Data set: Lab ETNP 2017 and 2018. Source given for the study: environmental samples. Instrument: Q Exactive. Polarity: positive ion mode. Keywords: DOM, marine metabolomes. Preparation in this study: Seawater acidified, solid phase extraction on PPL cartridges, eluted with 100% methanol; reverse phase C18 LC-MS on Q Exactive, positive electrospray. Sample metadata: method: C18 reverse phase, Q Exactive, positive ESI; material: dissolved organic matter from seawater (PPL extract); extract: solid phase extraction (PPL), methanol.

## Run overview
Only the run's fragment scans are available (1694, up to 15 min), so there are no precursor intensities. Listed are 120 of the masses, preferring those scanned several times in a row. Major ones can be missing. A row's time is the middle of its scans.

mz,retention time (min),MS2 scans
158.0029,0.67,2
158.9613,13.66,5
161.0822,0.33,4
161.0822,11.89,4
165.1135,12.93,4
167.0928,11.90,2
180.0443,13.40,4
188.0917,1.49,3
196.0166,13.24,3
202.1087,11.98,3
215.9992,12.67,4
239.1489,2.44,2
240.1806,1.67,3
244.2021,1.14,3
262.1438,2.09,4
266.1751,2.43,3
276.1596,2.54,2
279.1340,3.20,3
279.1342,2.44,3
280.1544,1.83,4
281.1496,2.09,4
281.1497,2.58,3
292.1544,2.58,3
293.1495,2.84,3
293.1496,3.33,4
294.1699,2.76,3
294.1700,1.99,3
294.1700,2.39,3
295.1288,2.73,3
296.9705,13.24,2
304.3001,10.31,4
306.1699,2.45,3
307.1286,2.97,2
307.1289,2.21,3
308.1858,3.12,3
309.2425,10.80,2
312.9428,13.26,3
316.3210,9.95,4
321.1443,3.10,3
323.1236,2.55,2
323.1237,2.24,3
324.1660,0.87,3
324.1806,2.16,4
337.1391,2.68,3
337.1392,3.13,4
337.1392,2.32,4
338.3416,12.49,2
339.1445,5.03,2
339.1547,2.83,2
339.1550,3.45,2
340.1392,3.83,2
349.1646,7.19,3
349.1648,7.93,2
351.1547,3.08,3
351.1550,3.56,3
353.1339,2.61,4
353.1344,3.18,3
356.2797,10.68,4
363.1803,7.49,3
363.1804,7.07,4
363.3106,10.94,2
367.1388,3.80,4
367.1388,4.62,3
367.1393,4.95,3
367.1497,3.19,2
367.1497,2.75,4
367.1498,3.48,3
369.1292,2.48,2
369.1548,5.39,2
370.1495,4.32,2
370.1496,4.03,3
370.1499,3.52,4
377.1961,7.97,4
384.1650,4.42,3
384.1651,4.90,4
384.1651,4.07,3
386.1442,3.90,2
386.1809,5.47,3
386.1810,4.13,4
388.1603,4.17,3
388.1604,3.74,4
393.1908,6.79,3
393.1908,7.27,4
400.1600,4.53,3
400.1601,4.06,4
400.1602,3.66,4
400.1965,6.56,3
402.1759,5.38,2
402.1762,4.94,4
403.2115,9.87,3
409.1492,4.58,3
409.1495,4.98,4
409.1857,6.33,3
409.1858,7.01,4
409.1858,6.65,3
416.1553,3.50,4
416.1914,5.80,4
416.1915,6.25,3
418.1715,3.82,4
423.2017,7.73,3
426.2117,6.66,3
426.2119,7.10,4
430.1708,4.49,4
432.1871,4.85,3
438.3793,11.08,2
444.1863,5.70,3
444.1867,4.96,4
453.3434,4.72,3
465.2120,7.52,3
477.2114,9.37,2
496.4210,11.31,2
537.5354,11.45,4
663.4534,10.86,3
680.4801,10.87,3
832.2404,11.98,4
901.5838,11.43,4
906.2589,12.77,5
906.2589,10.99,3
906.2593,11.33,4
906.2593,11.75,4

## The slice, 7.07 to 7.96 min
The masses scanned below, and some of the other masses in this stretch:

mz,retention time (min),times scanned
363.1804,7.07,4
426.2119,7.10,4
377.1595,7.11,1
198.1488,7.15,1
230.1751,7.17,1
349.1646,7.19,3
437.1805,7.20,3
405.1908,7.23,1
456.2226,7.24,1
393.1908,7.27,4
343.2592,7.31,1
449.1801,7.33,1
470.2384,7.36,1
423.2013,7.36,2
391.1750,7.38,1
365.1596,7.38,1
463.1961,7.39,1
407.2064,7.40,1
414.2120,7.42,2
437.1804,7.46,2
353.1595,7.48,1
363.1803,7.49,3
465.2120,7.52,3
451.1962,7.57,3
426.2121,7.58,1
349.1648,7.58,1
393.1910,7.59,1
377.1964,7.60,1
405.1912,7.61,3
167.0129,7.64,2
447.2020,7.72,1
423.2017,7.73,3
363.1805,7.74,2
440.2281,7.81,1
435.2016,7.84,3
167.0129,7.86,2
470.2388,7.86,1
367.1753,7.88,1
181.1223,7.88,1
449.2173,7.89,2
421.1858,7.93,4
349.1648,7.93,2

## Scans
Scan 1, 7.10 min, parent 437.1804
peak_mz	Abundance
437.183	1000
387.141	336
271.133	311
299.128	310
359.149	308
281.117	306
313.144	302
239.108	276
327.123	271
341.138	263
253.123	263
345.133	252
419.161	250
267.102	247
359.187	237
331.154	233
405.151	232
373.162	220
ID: Likely formula C22H28O9 ([M+H]+, ion C22H29O9+). Confidence 0.91.
Assigned peaks:
  m/z 239.108 C16H15O2+ (loss of C6H14O7)
  m/z 253.123 C17H17O2+ (loss of C5H12O7)
  m/z 271.133 C17H19O3+ (loss of C5H10O6)
  m/z 299.128 C18H19O4+ (loss of C4H10O5)
  m/z 313.144 C19H21O4+ (loss of C3H8O5)
  m/z 327.123 C19H19O5+
  m/z 331.154 C19H23O5+ (loss of C3H6O4)
  m/z 345.133 C19H21O6+ (loss of C3H8O3)
  m/z 359.149 C20H23O6+ (loss of C2H6O3)
  m/z 437.183 C22H29O9+ (precursor)

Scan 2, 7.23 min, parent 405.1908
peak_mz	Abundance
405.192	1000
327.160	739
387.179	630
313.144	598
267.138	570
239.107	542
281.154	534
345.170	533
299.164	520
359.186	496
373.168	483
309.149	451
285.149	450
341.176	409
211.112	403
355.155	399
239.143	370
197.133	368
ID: Likely formula C22H28O7 ([M+H]+, ion C22H29O7+). Confidence 0.85.
Assigned peaks:
  m/z 197.133 C15H17+
  m/z 211.112 C15H15O+ (loss of C7H14O6)
  m/z 239.107 C16H15O2+ (loss of C6H14O5)
  m/z 239.143 C17H19O+ (loss of C5H10O6)
  m/z 267.138 C18H19O2+ (loss of C4H10O5)
  m/z 281.154 C19H21O2+ (loss of C3H8O5)
  m/z 285.149 C18H21O3+ (loss of C4H8O4)
  m/z 299.164 C19H23O3+ (loss of C3H6O4)
  m/z 309.149 C20H21O3+
  m/z 313.144 C19H21O4+ (loss of C3H8O3)
  m/z 327.160 C20H23O4+ (loss of C2H6O3)
  m/z 341.176 C21H25O4+ (loss of CH2O2 + H2O)
  m/z 345.170 C20H25O5+ (loss of C2H4O2)
  m/z 355.155 C21H23O5+
  m/z 359.186 C21H27O5+ (loss of CH2O2)
  m/z 405.192 C22H29O7+ (precursor)

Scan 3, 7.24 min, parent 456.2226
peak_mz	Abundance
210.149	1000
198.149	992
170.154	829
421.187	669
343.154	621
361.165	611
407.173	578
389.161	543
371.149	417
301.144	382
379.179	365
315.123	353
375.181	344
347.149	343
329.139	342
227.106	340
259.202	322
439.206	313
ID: Composition C22H34NO9+; not identified further. Confidence 0.99.
Assigned peaks:
  m/z 170.154 C10H20NO+
  m/z 198.149 C11H20NO2+
  m/z 210.149 C12H20NO2+
  m/z 227.106 C15H15O2+
  m/z 329.139 C19H21O5+
  m/z 343.154 C20H23O5+
  m/z 347.149 C19H23O6+
  m/z 361.165 C20H25O6+
  m/z 371.149 C21H23O6+
  m/z 375.181 C21H27O6+
  m/z 421.187 C22H29O8+ (loss of H2O + NH3)

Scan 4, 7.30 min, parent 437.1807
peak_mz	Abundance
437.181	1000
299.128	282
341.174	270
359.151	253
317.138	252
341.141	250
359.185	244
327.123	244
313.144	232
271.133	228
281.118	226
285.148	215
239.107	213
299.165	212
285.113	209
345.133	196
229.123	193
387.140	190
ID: Likely formula C22H28O9 ([M+H]+, ion C22H29O9+). Confidence 0.80.
Assigned peaks:
  m/z 229.123 C15H17O2+
  m/z 239.107 C16H15O2+ (loss of C6H14O7)
  m/z 271.133 C17H19O3+ (loss of C5H10O6)
  m/z 285.148 C18H21O3+ (loss of C4H8O6)
  m/z 299.128 C18H19O4+ (loss of C4H10O5)
  m/z 299.165 C19H23O3+ (loss of C3H6O6)
  m/z 313.144 C19H21O4+ (loss of C3H8O5)
  m/z 317.138 C18H21O5+ (loss of C4H8O4)
  m/z 327.123 C19H19O5+
  m/z 345.133 C19H21O6+ (loss of C3H8O3)
  m/z 359.185 C21H27O5+ (loss of CH2O4)
  m/z 437.181 C22H29O9+ (precursor)

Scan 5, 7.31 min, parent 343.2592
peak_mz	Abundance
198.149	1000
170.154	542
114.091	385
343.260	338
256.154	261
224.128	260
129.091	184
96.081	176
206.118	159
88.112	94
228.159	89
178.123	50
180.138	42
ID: Likely formula C18H34N2O4 ([M+H]+, ion C18H35N2O4+). Confidence 1.00.
Assigned peaks:
  m/z 88.112 C5H14N+
  m/z 96.081 C6H10N+
  m/z 114.091 C6H12NO+
  m/z 129.091 C7H13O2+
  m/z 170.154 C10H20NO+ (loss of C8H15NO3)
  m/z 178.123 C11H16NO+
  m/z 180.138 C11H18NO+ (loss of C7H17NO3)
  m/z 198.149 C11H20NO2+ (loss of C7H15NO2)
  m/z 228.159 C12H22NO3+ (loss of C6H13NO)
  m/z 256.154 C13H22NO4+ (loss of C5H13N)
  m/z 343.260 C18H35N2O4+ (precursor)
Structure candidates for C18H34N2O4 [M+H]+, most likely first:
  CCCCCNC(=O)CCCCC(=O)NCCCCCC(=O)OC (in silico): 18%
  something else: 82%

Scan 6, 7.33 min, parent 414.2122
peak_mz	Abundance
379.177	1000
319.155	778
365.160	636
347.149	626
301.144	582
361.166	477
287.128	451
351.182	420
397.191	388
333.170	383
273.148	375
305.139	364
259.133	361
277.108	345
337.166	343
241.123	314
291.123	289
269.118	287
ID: Likely formula C20H28O8 ([M+NH4]+, ion C20H32NO8+). Confidence 0.98.
Assigned peaks:
  m/z 269.118 C17H17O3+
  m/z 273.148 C17H21O3+
  m/z 287.128 C17H19O4+
  m/z 301.144 C18H21O4+
  m/z 305.139 C17H21O5+
  m/z 319.155 C18H23O5+
  m/z 333.170 C19H25O5+
  m/z 347.149 C19H23O6+
  m/z 361.166 C20H25O6+ (loss of 2 H2O + NH3)
  m/z 365.160 C19H25O7+

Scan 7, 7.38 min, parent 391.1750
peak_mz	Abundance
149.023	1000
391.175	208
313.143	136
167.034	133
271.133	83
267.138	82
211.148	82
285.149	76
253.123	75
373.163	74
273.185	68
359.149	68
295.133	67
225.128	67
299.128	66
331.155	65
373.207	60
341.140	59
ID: Composition C21H27O7+; not identified further. Confidence 1.00.
Assigned peaks:
  m/z 149.023 C8H5O3+
  m/z 167.034 C8H7O4+
  m/z 211.148 C16H19+ (loss of C5H8O7)
  m/z 225.128 C16H17O+ (loss of C5H10O6)
  m/z 253.123 C17H17O2+ (loss of C4H10O5)
  m/z 267.138 C18H19O2+ (loss of C3H8O5)
  m/z 271.133 C17H19O3+ (loss of C4H8O4)
  m/z 273.185 C18H25O2+ (loss of C3H2O5)
  m/z 285.149 C18H21O3+ (loss of C3H6O4)
  m/z 295.133 C19H19O3+
  m/z 299.128 C18H19O4+ (loss of C3H8O3)
  m/z 313.143 C19H21O4+ (loss of C2H6O3)
  m/z 331.155 C19H23O5+ (loss of C2H4O2)
  m/z 359.149 C20H23O6+ (loss of CH4O)
  m/z 391.175 C21H27O7+ (precursor)

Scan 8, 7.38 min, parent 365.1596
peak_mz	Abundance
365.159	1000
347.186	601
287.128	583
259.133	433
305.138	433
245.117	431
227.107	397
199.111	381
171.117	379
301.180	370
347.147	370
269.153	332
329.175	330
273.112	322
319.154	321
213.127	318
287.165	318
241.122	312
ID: Likely formula C19H24O7 ([M+H]+, ion C19H25O7+). Confidence 0.74.
Assigned peaks:
  m/z 171.117 C13H15+ (loss of C6H10O7)
  m/z 199.111 C14H15O+ (loss of C5H10O6)
  m/z 213.127 C15H17O+ (loss of C4H8O6)
  m/z 227.107 C15H15O2+ (loss of C4H10O5)
  m/z 241.122 C16H17O2+ (loss of C3H8O5)
  m/z 245.117 C15H17O3+ (loss of C4H8O4)
  m/z 259.133 C16H19O3+ (loss of C3H6O4)
  m/z 273.112 C16H17O4+ (loss of C3H8O3)
  m/z 287.128 C17H19O4+ (loss of C2H6O3)
  m/z 287.165 C18H23O3+ (loss of CH2O4)
  m/z 305.138 C17H21O5+ (loss of C2H4O2)
  m/z 319.154 C18H23O5+ (loss of CH2O2)
  m/z 365.159 C19H25O7+ (precursor)

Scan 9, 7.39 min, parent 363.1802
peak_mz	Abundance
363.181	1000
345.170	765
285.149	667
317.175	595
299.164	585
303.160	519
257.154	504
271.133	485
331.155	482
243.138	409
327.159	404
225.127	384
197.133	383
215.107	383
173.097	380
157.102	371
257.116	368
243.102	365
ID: Composition C20H27O6+; not identified further. Confidence 1.00.
Assigned peaks:
  m/z 157.102 C12H13+
  m/z 173.097 C12H13O+ (loss of C8H14O5)
  m/z 197.133 C15H17+ (loss of C5H10O6)
  m/z 215.107 C14H15O2+ (loss of C6H12O4)
  m/z 225.127 C16H17O+ (loss of C4H10O5)
  m/z 243.102 C15H15O3+ (loss of C5H12O3)
  m/z 243.138 C16H19O2+ (loss of C4H8O4)
  m/z 257.116 C16H17O3+ (loss of C4H10O3)
  m/z 257.154 C17H21O2+ (loss of C3H6O4)
  m/z 271.133 C17H19O3+ (loss of C3H8O3)
  m/z 285.149 C18H21O3+ (loss of C2H6O3)
  m/z 299.164 C19H23O3+ (loss of CH2O2 + H2O)
  m/z 303.160 C18H23O4+ (loss of C2H4O2)
  m/z 317.175 C19H25O4+ (loss of CH2O2)
  m/z 327.159 C20H23O4+ (loss of 2 H2O)
  m/z 331.155 C19H23O5+ (loss of CH4O)
  m/z 345.170 C20H25O5+ (loss of H2O)
  m/z 363.181 C20H27O6+ (precursor)

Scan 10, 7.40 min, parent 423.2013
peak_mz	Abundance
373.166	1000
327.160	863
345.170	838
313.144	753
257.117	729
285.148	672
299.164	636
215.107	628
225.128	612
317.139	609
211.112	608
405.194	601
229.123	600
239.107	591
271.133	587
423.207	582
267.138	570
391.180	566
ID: Likely formula C22H30O8 ([M+H]+, ion C22H31O8+). Confidence 0.89.
Assigned peaks:
  m/z 211.112 C15H15O+
  m/z 215.107 C14H15O2+
  m/z 225.128 C16H17O+ (loss of C6H14O7)
  m/z 229.123 C15H17O2+ (loss of C7H14O6)
  m/z 257.117 C16H17O3+ (loss of C6H14O5)
  m/z 271.133 C17H19O3+ (loss of C5H12O5)
  m/z 285.148 C18H21O3+ (loss of C4H10O5)
  m/z 299.164 C19H23O3+ (loss of C3H8O5)
  m/z 313.144 C19H21O4+
  m/z 317.139 C18H21O5+ (loss of C4H10O3)
  m/z 327.160 C20H23O4+
  m/z 345.170 C20H25O5+ (loss of C2H6O3)
  m/z 373.166 C21H25O6+

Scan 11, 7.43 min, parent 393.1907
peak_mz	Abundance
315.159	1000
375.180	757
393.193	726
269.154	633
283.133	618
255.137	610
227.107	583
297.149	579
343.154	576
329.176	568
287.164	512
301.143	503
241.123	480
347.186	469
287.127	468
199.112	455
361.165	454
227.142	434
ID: Likely formula C21H28O7 ([M+H]+, ion C21H29O7+). Confidence 0.90.
Assigned peaks:
  m/z 199.112 C14H15O+ (loss of C7H14O6)
  m/z 227.107 C15H15O2+ (loss of C6H14O5)
  m/z 241.123 C16H17O2+ (loss of C5H12O5)
  m/z 255.137 C17H19O2+ (loss of C4H10O5)
  m/z 269.154 C18H21O2+ (loss of C3H8O5)
  m/z 283.133 C18H19O3+
  m/z 287.127 C17H19O4+ (loss of C4H10O3)
  m/z 287.164 C18H23O3+ (loss of C3H6O4)
  m/z 297.149 C19H21O3+
  m/z 301.143 C18H21O4+ (loss of C3H8O3)
  m/z 315.159 C19H23O4+ (loss of C2H6O3)
  m/z 329.176 C20H25O4+ (loss of CH2O2 + H2O)
  m/z 343.154 C20H23O5+
  m/z 347.186 C20H27O5+ (loss of CH2O2)
  m/z 361.165 C20H25O6+ (loss of CH4O)
  m/z 375.180 C21H27O6+ (loss of H2O)
  m/z 393.193 C21H29O7+ (precursor)

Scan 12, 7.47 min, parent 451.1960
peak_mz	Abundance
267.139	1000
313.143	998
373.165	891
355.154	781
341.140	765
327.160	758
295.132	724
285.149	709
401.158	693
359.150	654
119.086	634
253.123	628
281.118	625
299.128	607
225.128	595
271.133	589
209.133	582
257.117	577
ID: Likely formula C23H30O9 ([M+H]+, ion C23H31O9+). Confidence 0.86.
Assigned peaks:
  m/z 119.086 C9H11+
  m/z 209.133 C16H17+
  m/z 225.128 C16H17O+
  m/z 253.123 C17H17O2+ (loss of C6H14O7)
  m/z 257.117 C16H17O3+ (loss of C7H14O6)
  m/z 267.139 C18H19O2+ (loss of C5H12O7)
  m/z 271.133 C17H19O3+ (loss of C6H12O6)
  m/z 285.149 C18H21O3+ (loss of C5H10O6)
  m/z 299.128 C18H19O4+ (loss of C5H12O5)
  m/z 313.143 C19H21O4+ (loss of C4H10O5)
  m/z 327.160 C20H23O4+ (loss of C3H8O5)
  m/z 341.140 C20H21O5+
  m/z 355.154 C21H23O5+
  m/z 359.150 C20H23O6+ (loss of C3H8O3)
  m/z 373.165 C21H25O6+ (loss of C2H6O3)

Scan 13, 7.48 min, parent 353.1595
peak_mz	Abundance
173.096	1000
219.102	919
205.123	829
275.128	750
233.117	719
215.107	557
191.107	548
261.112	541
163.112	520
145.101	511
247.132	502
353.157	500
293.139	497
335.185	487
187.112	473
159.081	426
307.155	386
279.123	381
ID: Likely formula C18H24O7 ([M+H]+, ion C18H25O7+). Confidence 0.87.
Assigned peaks:
  m/z 145.101 C11H13+
  m/z 159.081 C11H11O+ (loss of C7H14O6)
  m/z 163.112 C11H15O+ (loss of C7H10O6)
  m/z 173.096 C12H13O+ (loss of C6H12O6)
  m/z 187.112 C13H15O+ (loss of C5H10O6)
  m/z 191.107 C12H15O2+ (loss of C6H10O5)
  m/z 205.123 C13H17O2+ (loss of C5H8O5)
  m/z 215.107 C14H15O2+ (loss of C4H10O5)
  m/z 219.102 C13H15O3+ (loss of C5H10O4)
  m/z 233.117 C14H17O3+ (loss of C4H8O4)
  m/z 261.112 C15H17O4+ (loss of C3H8O3)
  m/z 275.128 C16H19O4+ (loss of C2H6O3)
  m/z 279.123 C15H19O5+ (loss of C3H6O2)
  m/z 293.139 C16H21O5+ (loss of C2H4O2)
  m/z 307.155 C17H23O5+ (loss of CH2O2)
  m/z 353.157 C18H25O7+ (precursor)

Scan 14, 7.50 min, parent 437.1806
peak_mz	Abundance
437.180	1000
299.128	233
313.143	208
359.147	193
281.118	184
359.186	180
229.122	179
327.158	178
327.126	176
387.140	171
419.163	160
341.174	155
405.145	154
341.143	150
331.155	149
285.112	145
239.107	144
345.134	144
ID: Likely formula C22H28O9 ([M+H]+, ion C22H29O9+). Confidence 0.81.
Assigned peaks:
  m/z 229.122 C15H17O2+
  m/z 239.107 C16H15O2+ (loss of C6H14O7)
  m/z 285.112 C17H17O4+ (loss of C5H12O5)
  m/z 299.128 C18H19O4+ (loss of C4H10O5)
  m/z 313.143 C19H21O4+ (loss of C3H8O5)
  m/z 331.155 C19H23O5+ (loss of C3H6O4)
  m/z 341.174 C21H25O4+ (loss of CH4O5)
  m/z 345.134 C19H21O6+ (loss of C3H8O3)
  m/z 359.186 C21H27O5+ (loss of CH2O4)
  m/z 437.180 C22H29O9+ (precursor)

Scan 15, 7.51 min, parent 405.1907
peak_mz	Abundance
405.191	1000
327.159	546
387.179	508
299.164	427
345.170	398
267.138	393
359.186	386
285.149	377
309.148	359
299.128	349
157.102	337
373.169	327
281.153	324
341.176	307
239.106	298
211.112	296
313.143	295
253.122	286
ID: Composition C22H29O7+; not identified further. Confidence 0.92.
Assigned peaks:
  m/z 157.102 C12H13+
  m/z 211.112 C15H15O+ (loss of C7H14O6)
  m/z 239.106 C16H15O2+ (loss of C6H14O5)
  m/z 253.122 C17H17O2+ (loss of C5H12O5)
  m/z 267.138 C18H19O2+ (loss of C4H10O5)
  m/z 281.153 C19H21O2+ (loss of C3H8O5)
  m/z 285.149 C18H21O3+ (loss of C4H8O4)
  m/z 299.128 C18H19O4+ (loss of C4H10O3)
  m/z 299.164 C19H23O3+ (loss of C3H6O4)
  m/z 309.148 C20H21O3+
  m/z 313.143 C19H21O4+ (loss of C3H8O3)
  m/z 327.159 C20H23O4+ (loss of C2H6O3)
  m/z 341.176 C21H25O4+ (loss of CH2O2 + H2O)
  m/z 345.170 C20H25O5+ (loss of C2H4O2)
  m/z 359.186 C21H27O5+ (loss of CH2O2)
  m/z 405.191 C22H29O7+ (precursor)

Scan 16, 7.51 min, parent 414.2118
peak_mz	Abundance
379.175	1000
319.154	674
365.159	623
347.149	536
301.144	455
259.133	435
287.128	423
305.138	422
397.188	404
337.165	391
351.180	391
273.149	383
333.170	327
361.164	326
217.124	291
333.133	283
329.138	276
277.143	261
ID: Likely formula C20H28O8 ([M+NH4]+, ion C20H32NO8+). Confidence 0.97.
Assigned peaks:
  m/z 273.149 C17H21O3+
  m/z 277.143 C16H21O4+ (loss of C4H11NO4)
  m/z 287.128 C17H19O4+
  m/z 301.144 C18H21O4+
  m/z 305.138 C17H21O5+
  m/z 319.154 C18H23O5+
  m/z 329.138 C19H21O5+
  m/z 333.133 C18H21O6+
  m/z 333.170 C19H25O5+
  m/z 337.165 C18H25O6+ (loss of C2H7NO2)
  m/z 347.149 C19H23O6+
  m/z 351.180 C19H27O6+ (loss of CH5NO2)
  m/z 361.164 C20H25O6+ (loss of 2 H2O + NH3)
  m/z 365.159 C19H25O7+
  m/z 379.175 C20H27O7+ (loss of H2O + NH3)

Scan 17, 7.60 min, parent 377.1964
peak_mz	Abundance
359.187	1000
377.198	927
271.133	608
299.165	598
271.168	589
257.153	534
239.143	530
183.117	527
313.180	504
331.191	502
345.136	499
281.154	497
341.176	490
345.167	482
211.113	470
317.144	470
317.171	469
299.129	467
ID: Composition C21H29O6+; not identified further. Confidence 1.00.
Assigned peaks:
  m/z 183.117 C14H15+ (loss of C7H14O6)
  m/z 211.113 C15H15O+ (loss of C6H14O5)
  m/z 239.143 C17H19O+ (loss of C4H10O5)
  m/z 257.153 C17H21O2+ (loss of C4H8O4)
  m/z 271.133 C17H19O3+ (loss of C4H10O3)
  m/z 281.154 C19H21O2+
  m/z 299.129 C18H19O4+
  m/z 299.165 C19H23O3+ (loss of C2H6O3)
  m/z 313.180 C20H25O3+ (loss of CH2O2 + H2O)
  m/z 331.191 C20H27O4+ (loss of CH2O2)
  m/z 341.176 C21H25O4+ (loss of 2 H2O)
  m/z 377.198 C21H29O6+ (precursor)

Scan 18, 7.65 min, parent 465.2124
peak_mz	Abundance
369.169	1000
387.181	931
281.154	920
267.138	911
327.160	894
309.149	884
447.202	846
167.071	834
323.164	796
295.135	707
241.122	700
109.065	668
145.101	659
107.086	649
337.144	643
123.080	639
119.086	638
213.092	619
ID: Best ion formula, uncertain: C24H33O9+. Confidence 0.79.
Assigned peaks:
  m/z 107.086 C8H11+
  m/z 109.065 C7H9O+
  m/z 119.086 C9H11+
  m/z 123.080 C8H11O+
  m/z 145.101 C11H13+
  m/z 167.071 C9H11O3+
  m/z 213.092 C14H13O2+
  m/z 241.122 C16H17O2+
  m/z 267.138 C18H19O2+ (loss of C6H14O7)
  m/z 281.154 C19H21O2+ (loss of C5H12O7)
  m/z 323.164 C21H23O3+
  m/z 327.160 C20H23O4+ (loss of C4H10O5)
  m/z 337.144 C21H21O4+
  m/z 369.169 C22H25O5+
  m/z 387.181 C22H27O6+ (loss of C2H6O3)
  m/z 447.202 C24H31O8+ (loss of H2O)

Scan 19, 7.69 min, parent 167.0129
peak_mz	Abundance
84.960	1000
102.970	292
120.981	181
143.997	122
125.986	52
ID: Likely inorganic or metal-containing ion. Confidence 0.80.

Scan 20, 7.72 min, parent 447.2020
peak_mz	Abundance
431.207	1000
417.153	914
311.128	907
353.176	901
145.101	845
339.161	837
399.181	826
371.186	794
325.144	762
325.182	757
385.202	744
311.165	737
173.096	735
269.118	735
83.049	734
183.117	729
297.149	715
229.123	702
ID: Best ion formula, uncertain: C24H31O8+. Confidence 0.54.
Assigned peaks:
  m/z 83.049 C5H7O+
  m/z 145.101 C11H13+
  m/z 173.096 C12H13O+
  m/z 183.117 C14H15+
  m/z 229.123 C15H17O2+
  m/z 269.118 C17H17O3+ (loss of C7H14O5)
  m/z 297.149 C19H21O3+ (loss of C5H10O5)
  m/z 311.128 C19H19O4+ (loss of C5H12O4)
  m/z 311.165 C20H23O3+ (loss of C4H8O5)
  m/z 325.144 C20H21O4+ (loss of C4H10O4)
  m/z 353.176 C22H25O4+ (loss of C2H6O4)
  m/z 371.186 C22H27O5+ (loss of C2H4O3)
  m/z 385.202 C23H29O5+ (loss of CH2O3)
  m/z 399.181 C23H27O6+ (loss of CH4O2)

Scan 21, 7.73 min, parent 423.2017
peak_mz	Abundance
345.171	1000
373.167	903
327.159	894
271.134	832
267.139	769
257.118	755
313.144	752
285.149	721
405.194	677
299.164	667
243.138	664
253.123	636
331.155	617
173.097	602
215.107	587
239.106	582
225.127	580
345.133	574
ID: Likely formula C22H30O8 ([M+H]+, ion C22H31O8+). Confidence 0.83.
Assigned peaks:
  m/z 173.097 C12H13O+
  m/z 215.107 C14H15O2+
  m/z 225.127 C16H17O+ (loss of C6H14O7)
  m/z 243.138 C16H19O2+ (loss of C6H12O6)
  m/z 257.118 C16H17O3+ (loss of C6H14O5)
  m/z 271.134 C17H19O3+ (loss of C5H12O5)
  m/z 285.149 C18H21O3+ (loss of C4H10O5)
  m/z 299.164 C19H23O3+ (loss of C3H8O5)
  m/z 313.144 C19H21O4+
  m/z 327.159 C20H23O4+
  m/z 331.155 C19H23O5+ (loss of C3H8O3)
  m/z 345.133 C19H21O6+
  m/z 345.171 C20H25O5+ (loss of C2H6O3)

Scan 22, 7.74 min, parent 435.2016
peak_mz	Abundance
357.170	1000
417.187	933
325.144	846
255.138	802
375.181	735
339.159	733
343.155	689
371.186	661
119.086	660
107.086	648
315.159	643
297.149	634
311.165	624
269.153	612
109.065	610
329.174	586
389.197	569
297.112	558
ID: Likely formula C23H30O8 ([M+H]+, ion C23H31O8+). Confidence 0.89.
Assigned peaks:
  m/z 107.086 C8H11+
  m/z 109.065 C7H9O+
  m/z 119.086 C9H11+
  m/z 255.138 C17H19O2+ (loss of C6H12O6)
  m/z 269.153 C18H21O2+ (loss of C5H10O6)
  m/z 297.149 C19H21O3+ (loss of C4H10O5)
  m/z 311.165 C20H23O3+ (loss of C3H8O5)
  m/z 315.159 C19H23O4+ (loss of C4H8O4)
  m/z 325.144 C20H21O4+
  m/z 329.174 C20H25O4+ (loss of C3H6O4)
  m/z 339.159 C21H23O4+
  m/z 357.170 C21H25O5+ (loss of C2H6O3)
  m/z 371.186 C22H27O5+ (loss of CH2O2 + H2O)
  m/z 375.181 C21H27O6+ (loss of C2H4O2)
  m/z 389.197 C22H29O6+ (loss of CH2O2)

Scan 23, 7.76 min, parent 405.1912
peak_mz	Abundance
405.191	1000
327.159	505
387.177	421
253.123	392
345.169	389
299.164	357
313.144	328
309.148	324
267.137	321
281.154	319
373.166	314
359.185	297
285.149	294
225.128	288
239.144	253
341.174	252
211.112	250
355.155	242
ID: Likely formula C22H28O7 ([M+H]+, ion C22H29O7+). Confidence 0.83.
Assigned peaks:
  m/z 211.112 C15H15O+ (loss of C7H14O6)
  m/z 225.128 C16H17O+ (loss of C6H12O6)
  m/z 239.144 C17H19O+ (loss of C5H10O6)
  m/z 253.123 C17H17O2+ (loss of C5H12O5)
  m/z 267.137 C18H19O2+ (loss of C4H10O5)
  m/z 281.154 C19H21O2+ (loss of C3H8O5)
  m/z 285.149 C18H21O3+ (loss of C4H8O4)
  m/z 299.164 C19H23O3+ (loss of C3H6O4)
  m/z 313.144 C19H21O4+ (loss of C3H8O3)
  m/z 327.159 C20H23O4+ (loss of C2H6O3)
  m/z 341.174 C21H25O4+ (loss of CH2O2 + H2O)
  m/z 345.169 C20H25O5+ (loss of C2H4O2)
  m/z 355.155 C21H23O5+
  m/z 359.185 C21H27O5+ (loss of CH2O2)
  m/z 373.166 C21H25O6+ (loss of CH4O)
  m/z 405.191 C22H29O7+ (precursor)

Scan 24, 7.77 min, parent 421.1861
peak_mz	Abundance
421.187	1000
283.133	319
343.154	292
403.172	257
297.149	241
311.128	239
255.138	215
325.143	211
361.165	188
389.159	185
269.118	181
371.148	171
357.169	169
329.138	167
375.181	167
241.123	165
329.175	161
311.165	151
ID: Likely formula C22H28O8 ([M+H]+, ion C22H29O8+). Confidence 0.87.
Assigned peaks:
  m/z 241.123 C16H17O2+ (loss of C6H12O6)
  m/z 255.138 C17H19O2+ (loss of C5H10O6)
  m/z 269.118 C17H17O3+ (loss of C5H12O5)
  m/z 283.133 C18H19O3+ (loss of C4H10O5)
  m/z 297.149 C19H21O3+ (loss of C3H8O5)
  m/z 311.128 C19H19O4+
  m/z 311.165 C20H23O3+ (loss of C2H6O5)
  m/z 325.143 C20H21O4+
  m/z 329.138 C19H21O5+ (loss of C3H8O3)
  m/z 329.175 C20H25O4+ (loss of C2H4O4)
  m/z 343.154 C20H23O5+ (loss of C2H6O3)
  m/z 357.169 C21H25O5+ (loss of CH2O2 + H2O)
  m/z 361.165 C20H25O6+ (loss of C2H4O2)
  m/z 371.148 C21H23O6+
  m/z 375.181 C21H27O6+ (loss of CH2O2)
  m/z 389.159 C21H25O7+ (loss of CH4O)
  m/z 421.187 C22H29O8+ (precursor)

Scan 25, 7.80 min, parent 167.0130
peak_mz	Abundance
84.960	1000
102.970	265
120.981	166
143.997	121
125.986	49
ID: Likely inorganic or metal-containing ion. Confidence 0.80.

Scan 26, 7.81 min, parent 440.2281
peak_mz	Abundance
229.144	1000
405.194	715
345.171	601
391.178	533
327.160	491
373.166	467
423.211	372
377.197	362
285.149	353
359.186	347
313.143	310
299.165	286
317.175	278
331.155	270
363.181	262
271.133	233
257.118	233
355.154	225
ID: Comes out with scan 21, and together they fit one molecule, C22H30O8, as [M+H]+ there and [M+NH4]+ here. That would make the ion C22H34NO8+.
Assigned peaks:
  m/z 229.144 C12H21O4+
  m/z 313.143 C19H21O4+
  m/z 317.175 C19H25O4+ (loss of C3H9NO4)
  m/z 327.160 C20H23O4+
  m/z 331.155 C19H23O5+
  m/z 345.171 C20H25O5+
  m/z 355.154 C21H23O5+
  m/z 359.186 C21H27O5+
  m/z 363.181 C20H27O6+ (loss of C2H7NO2)
  m/z 377.197 C21H29O6+ (loss of CH5NO2)

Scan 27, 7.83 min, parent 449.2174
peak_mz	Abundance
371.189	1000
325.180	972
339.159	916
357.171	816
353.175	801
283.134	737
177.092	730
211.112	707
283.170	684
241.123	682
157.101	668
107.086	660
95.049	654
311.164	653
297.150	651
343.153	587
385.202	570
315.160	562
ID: Best ion formula, uncertain: C24H33O8+. Confidence 0.81.
Assigned peaks:
  m/z 95.049 C6H7O+
  m/z 107.086 C8H11+
  m/z 157.101 C12H13+
  m/z 177.092 C11H13O2+
  m/z 211.112 C15H15O+
  m/z 241.123 C16H17O2+
  m/z 283.134 C18H19O3+ (loss of C6H14O5)
  m/z 283.170 C19H23O2+ (loss of C5H10O6)
  m/z 297.150 C19H21O3+ (loss of C5H12O5)
  m/z 311.164 C20H23O3+ (loss of C4H10O5)
  m/z 315.160 C19H23O4+ (loss of C5H10O4)
  m/z 325.180 C21H25O3+ (loss of C3H8O5)
  m/z 339.159 C21H23O4+
  m/z 343.153 C20H23O5+ (loss of C4H10O3)
  m/z 353.175 C22H25O4+
  m/z 357.171 C21H25O5+ (loss of C3H8O3)
  m/z 385.202 C23H29O5+ (loss of CH2O2 + H2O)

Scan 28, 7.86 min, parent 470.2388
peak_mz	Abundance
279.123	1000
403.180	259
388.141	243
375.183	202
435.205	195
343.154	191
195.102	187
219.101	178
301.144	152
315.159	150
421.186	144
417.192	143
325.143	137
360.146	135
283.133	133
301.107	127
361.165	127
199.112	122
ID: Likely formula C23H32O9 ([M+NH4]+, ion C23H36NO9+). Confidence 0.95.
Assigned peaks:
  m/z 195.102 C11H15O3+
  m/z 199.112 C14H15O+
  m/z 219.101 C13H15O3+
  m/z 279.123 C15H19O5+ (loss of C8H17NO4)
  m/z 325.143 C20H21O4+
  m/z 343.154 C20H23O5+
  m/z 361.165 C20H25O6+
  m/z 417.192 C23H29O7+ (loss of 2 H2O + NH3)
  m/z 421.186 C22H29O8+

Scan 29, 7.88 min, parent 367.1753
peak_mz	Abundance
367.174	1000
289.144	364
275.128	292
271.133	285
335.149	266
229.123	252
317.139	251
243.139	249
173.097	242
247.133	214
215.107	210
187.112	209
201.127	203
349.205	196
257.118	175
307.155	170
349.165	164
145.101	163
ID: Composition C19H27O7+; not identified further. Confidence 1.00.
Assigned peaks:
  m/z 145.101 C11H13+
  m/z 173.097 C12H13O+ (loss of C7H14O6)
  m/z 187.112 C13H15O+ (loss of C6H12O6)
  m/z 201.127 C14H17O+ (loss of C5H10O6)
  m/z 215.107 C14H15O2+ (loss of C5H12O5)
  m/z 229.123 C15H17O2+ (loss of C4H10O5)
  m/z 247.133 C15H19O3+ (loss of C4H8O4)
  m/z 257.118 C16H17O3+
  m/z 271.133 C17H19O3+
  m/z 275.128 C16H19O4+ (loss of C3H8O3)
  m/z 289.144 C17H21O4+ (loss of C2H6O3)
  m/z 307.155 C17H23O5+ (loss of C2H4O2)
  m/z 317.139 C18H21O5+
  m/z 335.149 C18H23O6+ (loss of CH4O)
  m/z 349.165 C19H25O6+ (loss of H2O)
  m/z 367.174 C19H27O7+ (precursor)

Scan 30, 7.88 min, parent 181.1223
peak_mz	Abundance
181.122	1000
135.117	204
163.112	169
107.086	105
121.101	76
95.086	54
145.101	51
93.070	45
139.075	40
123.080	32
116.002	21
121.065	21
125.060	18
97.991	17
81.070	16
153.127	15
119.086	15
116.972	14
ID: Level 2: Dihydroactinidiolide | C11H16O2 | [M+H]+ | CC1(C)CCCC2(C)OC(=O)C=C12. Compound class: Organoheterocyclic compounds / Benzofurans.
Assigned peaks:
  m/z 81.070 C6H9+ (loss of C5H8O2)
  m/z 93.070 C7H9+ (loss of C4H8O2)
  m/z 95.086 C7H11+ (loss of C4H6O2)
  m/z 107.086 C8H11+ (loss of C3H6O2)
  m/z 119.086 C9H11+ (loss of C2H6O2)
  m/z 121.065 C8H9O+ (loss of C3H8O)
  m/z 121.101 C9H13+ (loss of C2H4O2)
  m/z 123.080 C8H11O+ (loss of C3H6O)
  m/z 125.060 C7H9O2+ (loss of C4H8)
  m/z 135.117 C10H15+ (loss of CH2O2)
  m/z 139.075 C8H11O2+ (loss of C3H6)
  m/z 145.101 C11H13+ (loss of 2 H2O)
  m/z 153.127 C10H17O+ (loss of CO)
  m/z 163.112 C11H15O+ (loss of H2O)
  m/z 181.122 C11H17O2+ (precursor)

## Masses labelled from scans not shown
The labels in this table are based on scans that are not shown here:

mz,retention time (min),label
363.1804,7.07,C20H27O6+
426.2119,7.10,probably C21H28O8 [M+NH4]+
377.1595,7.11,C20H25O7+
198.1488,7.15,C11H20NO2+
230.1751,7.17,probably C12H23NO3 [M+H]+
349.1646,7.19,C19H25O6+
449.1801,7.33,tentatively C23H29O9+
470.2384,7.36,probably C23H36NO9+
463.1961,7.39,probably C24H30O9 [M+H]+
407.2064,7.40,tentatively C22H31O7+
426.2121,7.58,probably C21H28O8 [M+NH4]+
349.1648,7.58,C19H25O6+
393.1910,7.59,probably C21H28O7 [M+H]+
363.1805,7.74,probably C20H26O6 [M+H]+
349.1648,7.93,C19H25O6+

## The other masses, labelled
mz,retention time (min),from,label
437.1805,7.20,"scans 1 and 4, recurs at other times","probably C22H28O9 [M+H]+ (perhaps background, or a peak's tail)"
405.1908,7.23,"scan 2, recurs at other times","probably C22H28O7 [M+H]+ (perhaps background, or a peak's tail)"
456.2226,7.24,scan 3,C22H34NO9+
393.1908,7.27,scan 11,probably C21H28O7 [M+H]+
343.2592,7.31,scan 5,probably C18H34N2O4 [M+H]+
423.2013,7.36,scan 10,probably C22H30O8 [M+H]+
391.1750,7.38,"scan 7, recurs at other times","C21H27O7+ (perhaps background, or a peak's tail)"
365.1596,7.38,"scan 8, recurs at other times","probably C19H24O7 [M+H]+ (perhaps background, or a peak's tail)"
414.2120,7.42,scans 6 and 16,probably C20H28O8 [M+NH4]+
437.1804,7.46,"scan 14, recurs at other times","probably C22H28O9 [M+H]+ (perhaps background, or a peak's tail)"
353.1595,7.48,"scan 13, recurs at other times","probably C18H24O7 [M+H]+ (perhaps background, or a peak's tail)"
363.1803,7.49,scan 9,C20H27O6+
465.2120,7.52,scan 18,tentatively C24H33O9+
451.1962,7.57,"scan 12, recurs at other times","probably C23H30O9 [M+H]+ (perhaps background, or a peak's tail)"
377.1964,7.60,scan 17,C21H29O6+
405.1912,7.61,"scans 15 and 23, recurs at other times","probably C22H28O7 [M+H]+ (perhaps background, or a peak's tail)"
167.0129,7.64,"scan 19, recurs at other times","probably an inorganic or metal-containing ion (perhaps background, or a peak's tail)"
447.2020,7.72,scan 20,tentatively C24H31O8+
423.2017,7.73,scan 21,probably C22H30O8 [M+H]+
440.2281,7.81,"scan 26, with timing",probably [M+NH4]+ of the molecule that gives 423.2017 (C22H30O8)
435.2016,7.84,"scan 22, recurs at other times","probably C23H30O8 [M+H]+ (perhaps background, or a peak's tail)"
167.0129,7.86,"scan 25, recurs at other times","probably an inorganic or metal-containing ion (perhaps background, or a peak's tail)"
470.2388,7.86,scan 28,probably C23H32O9 [M+NH4]+
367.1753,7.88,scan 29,C19H27O7+
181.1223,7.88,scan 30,"putatively Dihydroactinidiolide, C11H16O2 [M+H]+"
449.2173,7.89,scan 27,tentatively C24H33O8+
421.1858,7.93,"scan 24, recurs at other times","probably C22H28O8 [M+H]+ (perhaps background, or a peak's tail)"

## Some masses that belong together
- At 7.73 min, 2 masses probably come from one molecule, C22H30O8: 423.2017 [M+H]+ and 440.2281 [M+NH4]+.